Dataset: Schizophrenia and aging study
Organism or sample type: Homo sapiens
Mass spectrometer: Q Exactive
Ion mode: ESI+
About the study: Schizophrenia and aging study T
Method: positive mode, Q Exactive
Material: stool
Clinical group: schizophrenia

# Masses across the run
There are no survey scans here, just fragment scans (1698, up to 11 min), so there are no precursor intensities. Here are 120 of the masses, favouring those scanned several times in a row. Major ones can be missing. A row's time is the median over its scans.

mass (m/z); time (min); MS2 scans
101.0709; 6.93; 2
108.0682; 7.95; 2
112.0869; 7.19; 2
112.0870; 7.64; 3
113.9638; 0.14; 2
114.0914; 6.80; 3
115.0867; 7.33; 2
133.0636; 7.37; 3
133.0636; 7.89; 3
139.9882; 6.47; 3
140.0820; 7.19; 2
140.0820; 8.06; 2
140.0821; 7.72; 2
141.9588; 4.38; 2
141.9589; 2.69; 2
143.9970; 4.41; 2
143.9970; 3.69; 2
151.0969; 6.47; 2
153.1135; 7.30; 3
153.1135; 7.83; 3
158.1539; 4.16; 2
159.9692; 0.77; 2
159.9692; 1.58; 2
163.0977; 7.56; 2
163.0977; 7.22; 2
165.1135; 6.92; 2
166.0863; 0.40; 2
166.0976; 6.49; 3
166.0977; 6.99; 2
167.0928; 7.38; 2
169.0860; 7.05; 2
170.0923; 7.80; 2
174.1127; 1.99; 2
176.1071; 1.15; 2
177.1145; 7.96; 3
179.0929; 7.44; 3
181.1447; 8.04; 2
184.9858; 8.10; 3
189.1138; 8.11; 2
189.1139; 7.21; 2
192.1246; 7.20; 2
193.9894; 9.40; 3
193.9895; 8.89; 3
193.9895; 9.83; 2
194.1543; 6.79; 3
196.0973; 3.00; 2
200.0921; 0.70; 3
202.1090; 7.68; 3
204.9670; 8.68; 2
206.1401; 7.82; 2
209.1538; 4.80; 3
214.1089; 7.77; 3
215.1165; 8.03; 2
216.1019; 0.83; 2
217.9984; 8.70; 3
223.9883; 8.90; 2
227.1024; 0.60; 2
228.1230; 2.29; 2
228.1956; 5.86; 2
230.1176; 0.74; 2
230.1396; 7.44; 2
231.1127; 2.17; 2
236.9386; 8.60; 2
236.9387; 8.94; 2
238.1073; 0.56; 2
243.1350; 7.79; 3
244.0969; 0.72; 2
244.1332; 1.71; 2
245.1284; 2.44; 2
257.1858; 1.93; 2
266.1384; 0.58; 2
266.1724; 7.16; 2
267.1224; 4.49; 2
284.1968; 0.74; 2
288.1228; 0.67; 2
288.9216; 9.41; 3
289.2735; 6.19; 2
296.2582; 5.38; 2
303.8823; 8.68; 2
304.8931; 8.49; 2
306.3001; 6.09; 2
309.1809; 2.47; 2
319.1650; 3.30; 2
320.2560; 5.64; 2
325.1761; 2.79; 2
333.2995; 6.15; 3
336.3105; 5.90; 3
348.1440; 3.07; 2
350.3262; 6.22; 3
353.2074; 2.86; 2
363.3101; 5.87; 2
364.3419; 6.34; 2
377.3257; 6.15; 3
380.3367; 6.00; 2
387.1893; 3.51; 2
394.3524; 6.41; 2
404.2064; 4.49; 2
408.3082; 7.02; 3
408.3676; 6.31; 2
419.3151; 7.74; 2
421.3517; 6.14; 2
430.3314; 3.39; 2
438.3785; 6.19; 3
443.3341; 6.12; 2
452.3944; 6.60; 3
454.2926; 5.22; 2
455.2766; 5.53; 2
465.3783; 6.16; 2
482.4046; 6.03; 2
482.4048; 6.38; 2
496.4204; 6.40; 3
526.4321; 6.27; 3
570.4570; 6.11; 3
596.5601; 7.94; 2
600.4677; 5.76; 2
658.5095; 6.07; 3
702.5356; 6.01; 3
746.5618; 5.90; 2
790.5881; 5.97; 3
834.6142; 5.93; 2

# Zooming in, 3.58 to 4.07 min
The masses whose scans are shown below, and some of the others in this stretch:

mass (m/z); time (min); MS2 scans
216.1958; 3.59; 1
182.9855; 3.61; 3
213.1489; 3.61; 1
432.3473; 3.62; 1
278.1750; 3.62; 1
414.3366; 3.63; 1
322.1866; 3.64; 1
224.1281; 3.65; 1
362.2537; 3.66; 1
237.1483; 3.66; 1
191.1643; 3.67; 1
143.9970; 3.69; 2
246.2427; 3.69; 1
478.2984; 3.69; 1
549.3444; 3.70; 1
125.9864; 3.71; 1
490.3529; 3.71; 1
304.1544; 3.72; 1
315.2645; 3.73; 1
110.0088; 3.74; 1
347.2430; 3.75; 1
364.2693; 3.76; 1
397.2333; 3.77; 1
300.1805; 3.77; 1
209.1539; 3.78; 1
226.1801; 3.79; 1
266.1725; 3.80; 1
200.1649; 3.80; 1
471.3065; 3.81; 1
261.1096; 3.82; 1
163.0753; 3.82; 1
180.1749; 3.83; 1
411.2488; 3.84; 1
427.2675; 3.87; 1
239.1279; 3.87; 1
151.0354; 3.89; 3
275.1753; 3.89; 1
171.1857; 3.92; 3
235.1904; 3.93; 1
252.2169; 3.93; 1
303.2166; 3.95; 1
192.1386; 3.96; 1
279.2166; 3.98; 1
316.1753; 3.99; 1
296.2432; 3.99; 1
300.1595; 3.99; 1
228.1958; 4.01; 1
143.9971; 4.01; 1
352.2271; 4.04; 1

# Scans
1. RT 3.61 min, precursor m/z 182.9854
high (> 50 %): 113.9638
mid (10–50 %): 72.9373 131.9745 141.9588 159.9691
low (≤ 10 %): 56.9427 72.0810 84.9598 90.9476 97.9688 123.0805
Likely inorganic or metal-containing ion. (p = 0.80)

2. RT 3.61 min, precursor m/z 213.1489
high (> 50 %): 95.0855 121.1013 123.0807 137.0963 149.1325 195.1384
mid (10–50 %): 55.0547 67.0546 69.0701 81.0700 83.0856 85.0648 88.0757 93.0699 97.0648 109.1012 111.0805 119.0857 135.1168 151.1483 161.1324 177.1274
Likely formula C12H20O3 ([M+H]+, ion C12H21O3+). (p = 0.89).
Annotated peaks: m/z 55.0547 C4H7+ (loss of C8H14O3) | m/z 67.0546 C5H7+ (loss of C7H14O3) | m/z 69.0701 C5H9+ (loss of C7H12O3) | m/z 81.0700 C6H9+ (loss of C6H12O3) | m/z 83.0856 C6H11+ (loss of C6H10O3) | m/z 85.0648 C5H9O+ (loss of C7H12O2) | m/z 93.0699 C7H9+ (loss of C5H12O3) | m/z 95.0855 C7H11+ (loss of C5H10O3) | m/z 97.0648 C6H9O+ (loss of C6H12O2) | m/z 109.1012 C8H13+ (loss of C4H8O3) | m/z 111.0805 C7H11O+ (loss of C5H10O2) | m/z 119.0857 C9H11+ | m/z 121.1013 C9H13+ (loss of C3H8O3) | m/z 123.0807 C8H11O+ (loss of C4H10O2) | m/z 135.1168 C10H15+ (loss of C2H6O3) | m/z 137.0963 C9H13O+ (loss of C3H8O2) | m/z 149.1325 C11H17+ (loss of CH2O2 + H2O) | m/z 151.1483 C11H19+ (loss of CH2O3) | m/z 177.1274 C12H17O+ (loss of 2 H2O) | m/z 195.1384 C12H19O2+ (loss of H2O)

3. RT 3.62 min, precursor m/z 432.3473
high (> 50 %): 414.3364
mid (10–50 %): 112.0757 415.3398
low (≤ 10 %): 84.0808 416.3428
[M+H]+ of C27H45NO3; a weak lead is CC1CNC2C(C)C3C(CC4C5CCC6CC(O)CCC6(C)C5CCC43C)OC2(O)C1 or something close to it. (p = 0.51). Likely class: Steroids and steroid derivatives.
Annotated peaks: m/z 84.0808 C5H10N+ | m/z 112.0757 C6H10NO+ | m/z 414.3364 C27H44NO2+ (loss of H2O)
Structure candidates for C27H45NO3 [M+H]+, most likely first: 0.35 CC1CNC2C(C)C3C(CC4C5CCC6CC(O)CCC6(C)C5CCC43C)OC2(O)C1 | 0.06 CC1CNC2(CC1O)OC1CC3C4CCC5CC(O)CCC5(C)C4CCC3(C)C1C2C | 0.03 Peimine, CC1CCC2N(C1)CC1C3CC4C(CC(O)C5CC(O)CCC54C)C3CCC1C2(C)O | 0.56 not listed

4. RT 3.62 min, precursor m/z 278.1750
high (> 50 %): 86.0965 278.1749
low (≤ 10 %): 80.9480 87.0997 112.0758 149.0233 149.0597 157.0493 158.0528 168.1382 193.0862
Ion formula C16H24NO3+; adduct and structure open. (p = 1.00). Likely class: Piperidines.
Annotated peaks: m/z 86.0965 C5H12N+ (loss of C11H12O3) | m/z 112.0758 C6H10NO+ (loss of C10H14O2) | m/z 149.0597 C9H9O2+ (loss of C7H15NO) | m/z 168.1382 C10H18NO+ (loss of C6H6O2) | m/z 193.0862 C11H13O3+ (loss of C5H11N) | m/z 278.1749 C16H24NO3+ precursor

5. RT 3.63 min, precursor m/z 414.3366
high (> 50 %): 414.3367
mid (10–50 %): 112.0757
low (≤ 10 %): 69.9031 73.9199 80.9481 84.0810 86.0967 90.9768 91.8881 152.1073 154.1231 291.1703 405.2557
Ion formula C27H44NO2+; adduct and structure open. (p = 0.93).
Annotated peaks: m/z 84.0810 C5H10N+ | m/z 86.0967 C5H12N+ | m/z 112.0757 C6H10NO+ | m/z 152.1073 C9H14NO+ | m/z 154.1231 C9H16NO+ | m/z 414.3367 C27H44NO2+ precursor
Structure candidates for C27H43NO2 [M+H]+, most likely first: 0.37 CC(C)CCCC(C)C1CCC2C3CC(=O)C4=CC(=NO)CCC4(C)C3CCC12C | 0.12 CC(C)CCCC(C)C1CCC2C3CC(=O)C4=CNC(=O)CCC4(C)C3CCC12C | 0.06 CC(CN1CCCC(=O)C1)C1CCC2C3CC=C4CC(O)CCC4(C)C3CCC12C | 0.06 CC(CN1CCC(=O)CC1)C1CCC2C3CC=C4CC(O)CCC4(C)C3CCC12C | 0.39 not listed

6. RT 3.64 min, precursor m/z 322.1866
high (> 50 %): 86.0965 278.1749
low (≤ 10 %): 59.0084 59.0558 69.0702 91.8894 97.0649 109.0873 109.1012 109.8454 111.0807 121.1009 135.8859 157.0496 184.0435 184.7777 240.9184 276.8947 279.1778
Tentative composition C14H28NO7+. This scan alone may not settle the call.

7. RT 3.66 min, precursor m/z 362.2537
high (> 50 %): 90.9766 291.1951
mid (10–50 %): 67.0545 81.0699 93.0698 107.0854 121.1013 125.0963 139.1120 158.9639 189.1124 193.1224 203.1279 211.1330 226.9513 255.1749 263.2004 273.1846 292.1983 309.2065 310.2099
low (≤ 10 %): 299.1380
Likely formula C18H32O6 ([M+NH4]+, ion C18H36NO6+). This scan alone may not settle the call. (p = 0.91).
Annotated peaks: m/z 67.0545 C5H7+ | m/z 81.0699 C6H9+ | m/z 93.0698 C7H9+ | m/z 107.0854 C8H11+ | m/z 121.1013 C9H13+ | m/z 125.0963 C8H13O+ | m/z 139.1120 C9H15O+ | m/z 189.1124 C9H17O4+ (loss of C9H19NO2) | m/z 193.1224 C12H17O2+ | m/z 203.1279 C10H19O4+ (loss of C8H17NO2) | m/z 263.2004 C17H27O2+ | m/z 273.1846 C18H25O2+ | m/z 291.1951 C18H27O3+ | m/z 309.2065 C18H29O4+ (loss of 2 H2O + NH3)

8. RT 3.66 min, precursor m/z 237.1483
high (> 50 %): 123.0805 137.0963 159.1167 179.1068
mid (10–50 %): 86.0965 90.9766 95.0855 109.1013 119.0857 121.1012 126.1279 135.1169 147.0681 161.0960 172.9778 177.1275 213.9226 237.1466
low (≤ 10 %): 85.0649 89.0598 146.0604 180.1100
Losses from the precursor: C2H4O2 to 177.1275. Low-mass fragments fit 159.1167 C12H15+, 137.0963 C9H13O+, 135.1169 C10H15+, 126.1279 C8H16N+, 123.0805 C8H11O+, 121.1012 C9H13+, 119.0857 C9H11+, 109.1013 C8H13+, 95.0855 C7H11+, 89.0598 C4H9O2+, 86.0965 C5H12N+, 85.0649 C5H9O+. Commonly read as 86.0965 (leucine or isoleucine immonium), though other structures fit. No confident formula. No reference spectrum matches.

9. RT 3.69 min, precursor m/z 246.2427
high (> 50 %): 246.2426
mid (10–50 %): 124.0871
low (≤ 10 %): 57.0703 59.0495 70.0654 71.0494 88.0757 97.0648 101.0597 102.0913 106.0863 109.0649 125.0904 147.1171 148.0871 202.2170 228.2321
Ion formula C14H32NO2+; adduct and structure open.

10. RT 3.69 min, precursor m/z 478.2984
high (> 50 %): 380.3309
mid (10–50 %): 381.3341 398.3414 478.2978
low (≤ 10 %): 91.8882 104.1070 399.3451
Tentative composition C27H44NO4S+. (p = 0.63). Likely class: Steroids and steroid derivatives.
Annotated peaks: m/z 104.1070 C5H14NO+ | m/z 380.3309 C27H42N+ (loss of H2O4S) | m/z 398.3414 C27H44NO+ (loss of SO3) | m/z 478.2978 C27H44NO4S+ precursor

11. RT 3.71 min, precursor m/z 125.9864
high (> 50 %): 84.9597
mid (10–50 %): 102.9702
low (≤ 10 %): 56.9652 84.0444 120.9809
Probably not a sample metabolite as such: calcium adduct ion, CaC3H4NO2+. (p = 0.65)

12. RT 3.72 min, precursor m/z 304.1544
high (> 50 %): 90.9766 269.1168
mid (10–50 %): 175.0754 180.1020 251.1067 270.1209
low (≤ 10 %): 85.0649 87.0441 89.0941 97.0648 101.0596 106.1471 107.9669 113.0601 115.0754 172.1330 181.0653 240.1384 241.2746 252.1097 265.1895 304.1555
[M+NH4]+ of C17H18O4; best candidate, uncertain: Diphenolic acid, CC(CCC(=O)O)(c1ccc(O)cc1)c1ccc(O)cc1. (p = 0.69).
Annotated peaks: m/z 85.0649 C5H9O+ | m/z 87.0441 C4H7O2+ | m/z 97.0648 C6H9O+ | m/z 101.0596 C5H9O2+ | m/z 113.0601 C6H9O2+ (loss of C11H13NO2) | m/z 115.0754 C6H11O2+ (loss of C11H11NO2) | m/z 172.1330 C9H18NO2+ (loss of C8H4O2) | m/z 175.0754 C11H11O2+ (loss of C6H11NO2) | m/z 180.1020 C10H14NO2+ (loss of C7H8O2) | m/z 240.1384 C16H18NO+ (loss of CH2O2 + H2O) | m/z 251.1067 C17H15O2+ (loss of 2 H2O + NH3) | m/z 269.1168 C17H17O3+ (loss of H2O + NH3) | m/z 304.1555 C17H22NO4+ precursor
Structure candidates for C17H18O4 [M+NH4]+, most likely first: 0.69 Diphenolic acid, CC(CCC(=O)O)(c1ccc(O)cc1)c1ccc(O)cc1 | 0.31 not listed

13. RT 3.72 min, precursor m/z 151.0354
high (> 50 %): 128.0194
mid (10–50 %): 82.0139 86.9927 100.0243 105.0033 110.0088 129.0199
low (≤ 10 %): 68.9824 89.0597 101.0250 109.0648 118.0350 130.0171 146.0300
Probably not a sample metabolite as such: magnesium adduct ion, MgC5H7N2O2+. (p = 0.79)

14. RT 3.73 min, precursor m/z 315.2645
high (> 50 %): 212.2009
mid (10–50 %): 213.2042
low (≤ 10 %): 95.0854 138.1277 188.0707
[M+H]+ of C17H34N2O3; best candidate, uncertain: 2-[3-(decanoylamino)propyl-dimethylazaniumyl]acetate, CCCCCCCCCC(=O)NCCC[N+](C)(C)CC(=O)[O-]. (p = 0.51).
Annotated peaks: m/z 212.2009 C13H26NO+ (loss of C4H9NO2)
Structure candidates for C17H34N2O3 [M+H]+, most likely first: 0.51 2-[3-(decanoylamino)propyl-dimethylazaniumyl]acetate, CCCCCCCCCC(=O)NCCC[N+](C)(C)CC(=O)[O-] | 0.49 not listed

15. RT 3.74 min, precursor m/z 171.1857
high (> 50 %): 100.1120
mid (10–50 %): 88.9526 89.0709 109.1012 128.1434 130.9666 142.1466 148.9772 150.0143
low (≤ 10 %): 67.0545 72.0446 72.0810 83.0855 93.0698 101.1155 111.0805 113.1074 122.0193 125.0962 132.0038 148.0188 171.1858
Likely formula C10H22N2 ([M+H]+, ion C10H23N2+). (p = 0.86).
Annotated peaks: m/z 67.0545 C5H7+ | m/z 72.0810 C4H10N+ (loss of C6H13N) | m/z 100.1120 C6H14N+ (loss of C4H9N) | m/z 113.1074 C6H13N2+ (loss of C4H10) | m/z 128.1434 C8H18N+ (loss of C2H5N) | m/z 171.1858 C10H23N2+ precursor
Structure candidates for C10H22N2 [M+H]+, most likely first: 0.17 N,N,N',N'-tetraethylethene-1,2-diamine, CCN(C=CN(CC)CC)CC | 0.83 not listed

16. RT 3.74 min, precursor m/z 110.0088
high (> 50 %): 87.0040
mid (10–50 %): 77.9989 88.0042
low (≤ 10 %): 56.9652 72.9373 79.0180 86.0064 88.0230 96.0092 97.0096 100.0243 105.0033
Probably not a sample metabolite as such: magnesium adduct ion, MgC3H4NO2+. (p = 0.94)

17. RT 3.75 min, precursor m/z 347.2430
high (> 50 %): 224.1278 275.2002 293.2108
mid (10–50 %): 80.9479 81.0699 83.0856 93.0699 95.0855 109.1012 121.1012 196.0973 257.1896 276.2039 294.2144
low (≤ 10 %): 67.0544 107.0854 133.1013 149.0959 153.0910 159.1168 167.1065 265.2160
Likely formula C18H34O6 ([M+H]+, ion C18H35O6+). (p = 0.96). Likely class: Fatty Acyls.
Annotated peaks: m/z 67.0544 C5H7+ | m/z 81.0699 C6H9+ | m/z 83.0856 C6H11+ | m/z 93.0699 C7H9+ | m/z 95.0855 C7H11+ | m/z 107.0854 C8H11+ | m/z 109.1012 C8H13+ | m/z 121.1012 C9H13+ | m/z 133.1013 C10H13+ | m/z 149.0959 C10H13O+ | m/z 153.0910 C9H13O2+ | m/z 159.1168 C12H15+ | m/z 167.1065 C10H15O2+ | m/z 257.1896 C18H25O+ | m/z 265.2160 C17H29O2+ | m/z 275.2002 C18H27O2+ | m/z 293.2108 C18H29O3+ (loss of 3 H2O)

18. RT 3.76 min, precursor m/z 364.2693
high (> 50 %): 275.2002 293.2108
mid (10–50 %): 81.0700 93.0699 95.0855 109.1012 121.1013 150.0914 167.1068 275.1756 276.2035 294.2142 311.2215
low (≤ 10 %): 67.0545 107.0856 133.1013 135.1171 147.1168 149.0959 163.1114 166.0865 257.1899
Elutes with scan 17, and the two masses fit one molecule, C18H34O6, as [M+H]+ there and [M+NH4]+ here. So this ion is probably C18H38NO6+.
Annotated peaks: m/z 67.0545 C5H7+ | m/z 81.0700 C6H9+ | m/z 93.0699 C7H9+ | m/z 95.0855 C7H11+ | m/z 107.0856 C8H11+ | m/z 109.1012 C8H13+ | m/z 121.1013 C9H13+ | m/z 133.1013 C10H13+ | m/z 135.1171 C10H15+ | m/z 147.1168 C11H15+ | m/z 149.0959 C10H13O+ | m/z 150.0914 C9H12NO+ | m/z 163.1114 C11H15O+ | m/z 166.0865 C9H12NO2+ | m/z 167.1068 C10H15O2+ | m/z 275.2002 C18H27O2+ | m/z 293.2108 C18H29O3+ | m/z 311.2215 C18H31O4+ (loss of 2 H2O + NH3)

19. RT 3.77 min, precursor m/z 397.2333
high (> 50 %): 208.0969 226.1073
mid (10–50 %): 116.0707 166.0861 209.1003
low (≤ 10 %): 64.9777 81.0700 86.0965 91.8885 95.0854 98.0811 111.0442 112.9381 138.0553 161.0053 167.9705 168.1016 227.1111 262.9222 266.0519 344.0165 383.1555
Low-mass fragments fit 116.0707 C5H10NO2+. Ranked ion formulas (unconfirmed): C20H33N2O6+ 0.35. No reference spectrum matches.

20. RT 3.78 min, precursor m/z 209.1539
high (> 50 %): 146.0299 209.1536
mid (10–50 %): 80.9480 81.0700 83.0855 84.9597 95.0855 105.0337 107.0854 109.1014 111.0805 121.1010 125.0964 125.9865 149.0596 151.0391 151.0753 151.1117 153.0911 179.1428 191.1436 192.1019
Tentative composition C13H21O2+. (p = 0.86).
Annotated peaks: m/z 81.0700 C6H9+ (loss of C7H12O2) | m/z 83.0855 C6H11+ (loss of C7H10O2) | m/z 95.0855 C7H11+ (loss of C6H10O2) | m/z 105.0337 C7H5O+ | m/z 107.0854 C8H11+ (loss of C5H10O2) | m/z 109.1014 C8H13+ (loss of C5H8O2) | m/z 111.0805 C7H11O+ (loss of C6H10O) | m/z 121.1010 C9H13+ (loss of C4H8O2) | m/z 125.0964 C8H13O+ (loss of C5H8O) | m/z 151.0753 C9H11O2+ (loss of C4H10) | m/z 151.1117 C10H15O+ (loss of C3H6O) | m/z 153.0911 C9H13O2+ (loss of C4H8) | m/z 179.1428 C12H19O+ (loss of CH2O) | m/z 191.1436 C13H19O+ (loss of H2O) | m/z 209.1536 C13H21O2+ precursor
Structure candidates for C13H20O2 [M+H]+, most likely first: 0.25 CC(=O)C=CC12OC1(C)CCCC2(C)C | 0.03 CC1CC=C2C(C)(C)CC(=O)CC2(C)O1 | 0.72 not listed

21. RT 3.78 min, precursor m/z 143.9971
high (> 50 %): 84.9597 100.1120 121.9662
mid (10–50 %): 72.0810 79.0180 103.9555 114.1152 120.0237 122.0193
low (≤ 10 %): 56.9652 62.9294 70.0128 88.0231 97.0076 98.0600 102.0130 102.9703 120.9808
Low-mass fragments fit 79.0180 C5H3O+. No confident formula. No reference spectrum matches.

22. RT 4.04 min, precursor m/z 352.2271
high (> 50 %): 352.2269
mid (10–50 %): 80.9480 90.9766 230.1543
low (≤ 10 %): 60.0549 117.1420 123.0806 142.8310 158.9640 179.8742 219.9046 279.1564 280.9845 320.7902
Tentative composition C23H30NO2+.

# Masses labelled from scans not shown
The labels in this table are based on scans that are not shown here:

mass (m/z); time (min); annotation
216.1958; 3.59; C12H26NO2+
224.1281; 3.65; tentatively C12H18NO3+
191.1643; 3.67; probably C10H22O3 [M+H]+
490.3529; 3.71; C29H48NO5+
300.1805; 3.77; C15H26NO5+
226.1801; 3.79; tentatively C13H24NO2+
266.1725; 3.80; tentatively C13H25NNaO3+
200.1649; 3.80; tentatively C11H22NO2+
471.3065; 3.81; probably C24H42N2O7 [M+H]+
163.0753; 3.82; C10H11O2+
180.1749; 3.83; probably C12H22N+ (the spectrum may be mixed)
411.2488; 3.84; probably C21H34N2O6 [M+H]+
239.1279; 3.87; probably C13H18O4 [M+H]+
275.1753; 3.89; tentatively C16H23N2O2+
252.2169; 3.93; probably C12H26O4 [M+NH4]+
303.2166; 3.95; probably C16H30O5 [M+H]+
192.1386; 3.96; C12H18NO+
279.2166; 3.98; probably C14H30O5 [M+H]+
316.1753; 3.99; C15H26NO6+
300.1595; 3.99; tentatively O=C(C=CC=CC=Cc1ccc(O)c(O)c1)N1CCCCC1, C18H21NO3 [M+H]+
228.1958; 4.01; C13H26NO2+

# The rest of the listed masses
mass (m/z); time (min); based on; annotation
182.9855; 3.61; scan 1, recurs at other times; probably an inorganic or metal-containing ion (perhaps background, or a peak's tail)
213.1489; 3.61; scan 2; probably C12H20O3 [M+H]+
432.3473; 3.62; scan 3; tentatively CC1CNC2C(C)C3C(CC4C5CCC6CC(O)CCC6(C)C5CCC43C)OC2(O)C1 or an isomer, C27H45NO3 [M+H]+
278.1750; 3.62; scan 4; C16H24NO3+
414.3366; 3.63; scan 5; C27H44NO2+
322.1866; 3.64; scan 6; tentatively C14H28NO7+
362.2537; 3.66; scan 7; probably C18H32O6 [M+NH4]+
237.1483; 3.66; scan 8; unlabelled
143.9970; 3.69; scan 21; unlabelled
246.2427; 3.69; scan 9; probably C14H32NO2+
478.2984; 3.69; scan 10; tentatively C27H44NO4S+
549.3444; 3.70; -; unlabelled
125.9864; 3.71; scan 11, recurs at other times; probably a calcium adduct ion (perhaps background, or a peak's tail)
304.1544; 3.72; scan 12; tentatively Diphenolic acid, C17H18O4 [M+NH4]+, usually a lab contaminant
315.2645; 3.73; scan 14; tentatively 2-[3-(decanoylamino)propyl-dimethylazaniumyl]acetate, C17H34N2O3 [M+H]+, usually a lab contaminant
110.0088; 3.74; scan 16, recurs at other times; probably a magnesium adduct ion (perhaps background, or a peak's tail)
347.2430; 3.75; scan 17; probably C18H34O6 [M+H]+
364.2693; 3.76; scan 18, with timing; probably [M+NH4]+ of the molecule that gives 347.2430 (C18H34O6)
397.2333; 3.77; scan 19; unlabelled
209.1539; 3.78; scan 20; tentatively C13H21O2+
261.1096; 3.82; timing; probably [M+Na]+ of the molecule that gives 239.1279 (C13H18O4)
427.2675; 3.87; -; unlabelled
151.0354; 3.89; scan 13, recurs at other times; probably a magnesium adduct ion (perhaps background, or a peak's tail)
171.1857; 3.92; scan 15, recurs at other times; probably C10H22N2 [M+H]+ (perhaps background, or a peak's tail)
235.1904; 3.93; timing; probably [M+H]+ of the molecule that gives 252.2169 (C12H26O4)
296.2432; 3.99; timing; probably [M+NH4]+ of the molecule that gives 279.2166 (C14H30O5)
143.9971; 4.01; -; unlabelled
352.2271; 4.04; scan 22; tentatively C23H30NO2+

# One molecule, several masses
- At 3.75 min, 2 masses probably come from one molecule, C18H34O6: 347.2430 [M+H]+ and 364.2693 [M+NH4]+.
- At 3.87 min, 2 masses probably come from one molecule, C13H18O4: 239.1279 [M+H]+ and 261.1096 [M+Na]+.
- At 3.93 min, 2 masses probably come from one molecule, C12H26O4: 252.2169 [M+NH4]+ and 235.1904 [M+H]+.
- At 3.98 min, 2 masses probably come from one molecule, C14H30O5: 279.2166 [M+H]+ and 296.2432 [M+NH4]+.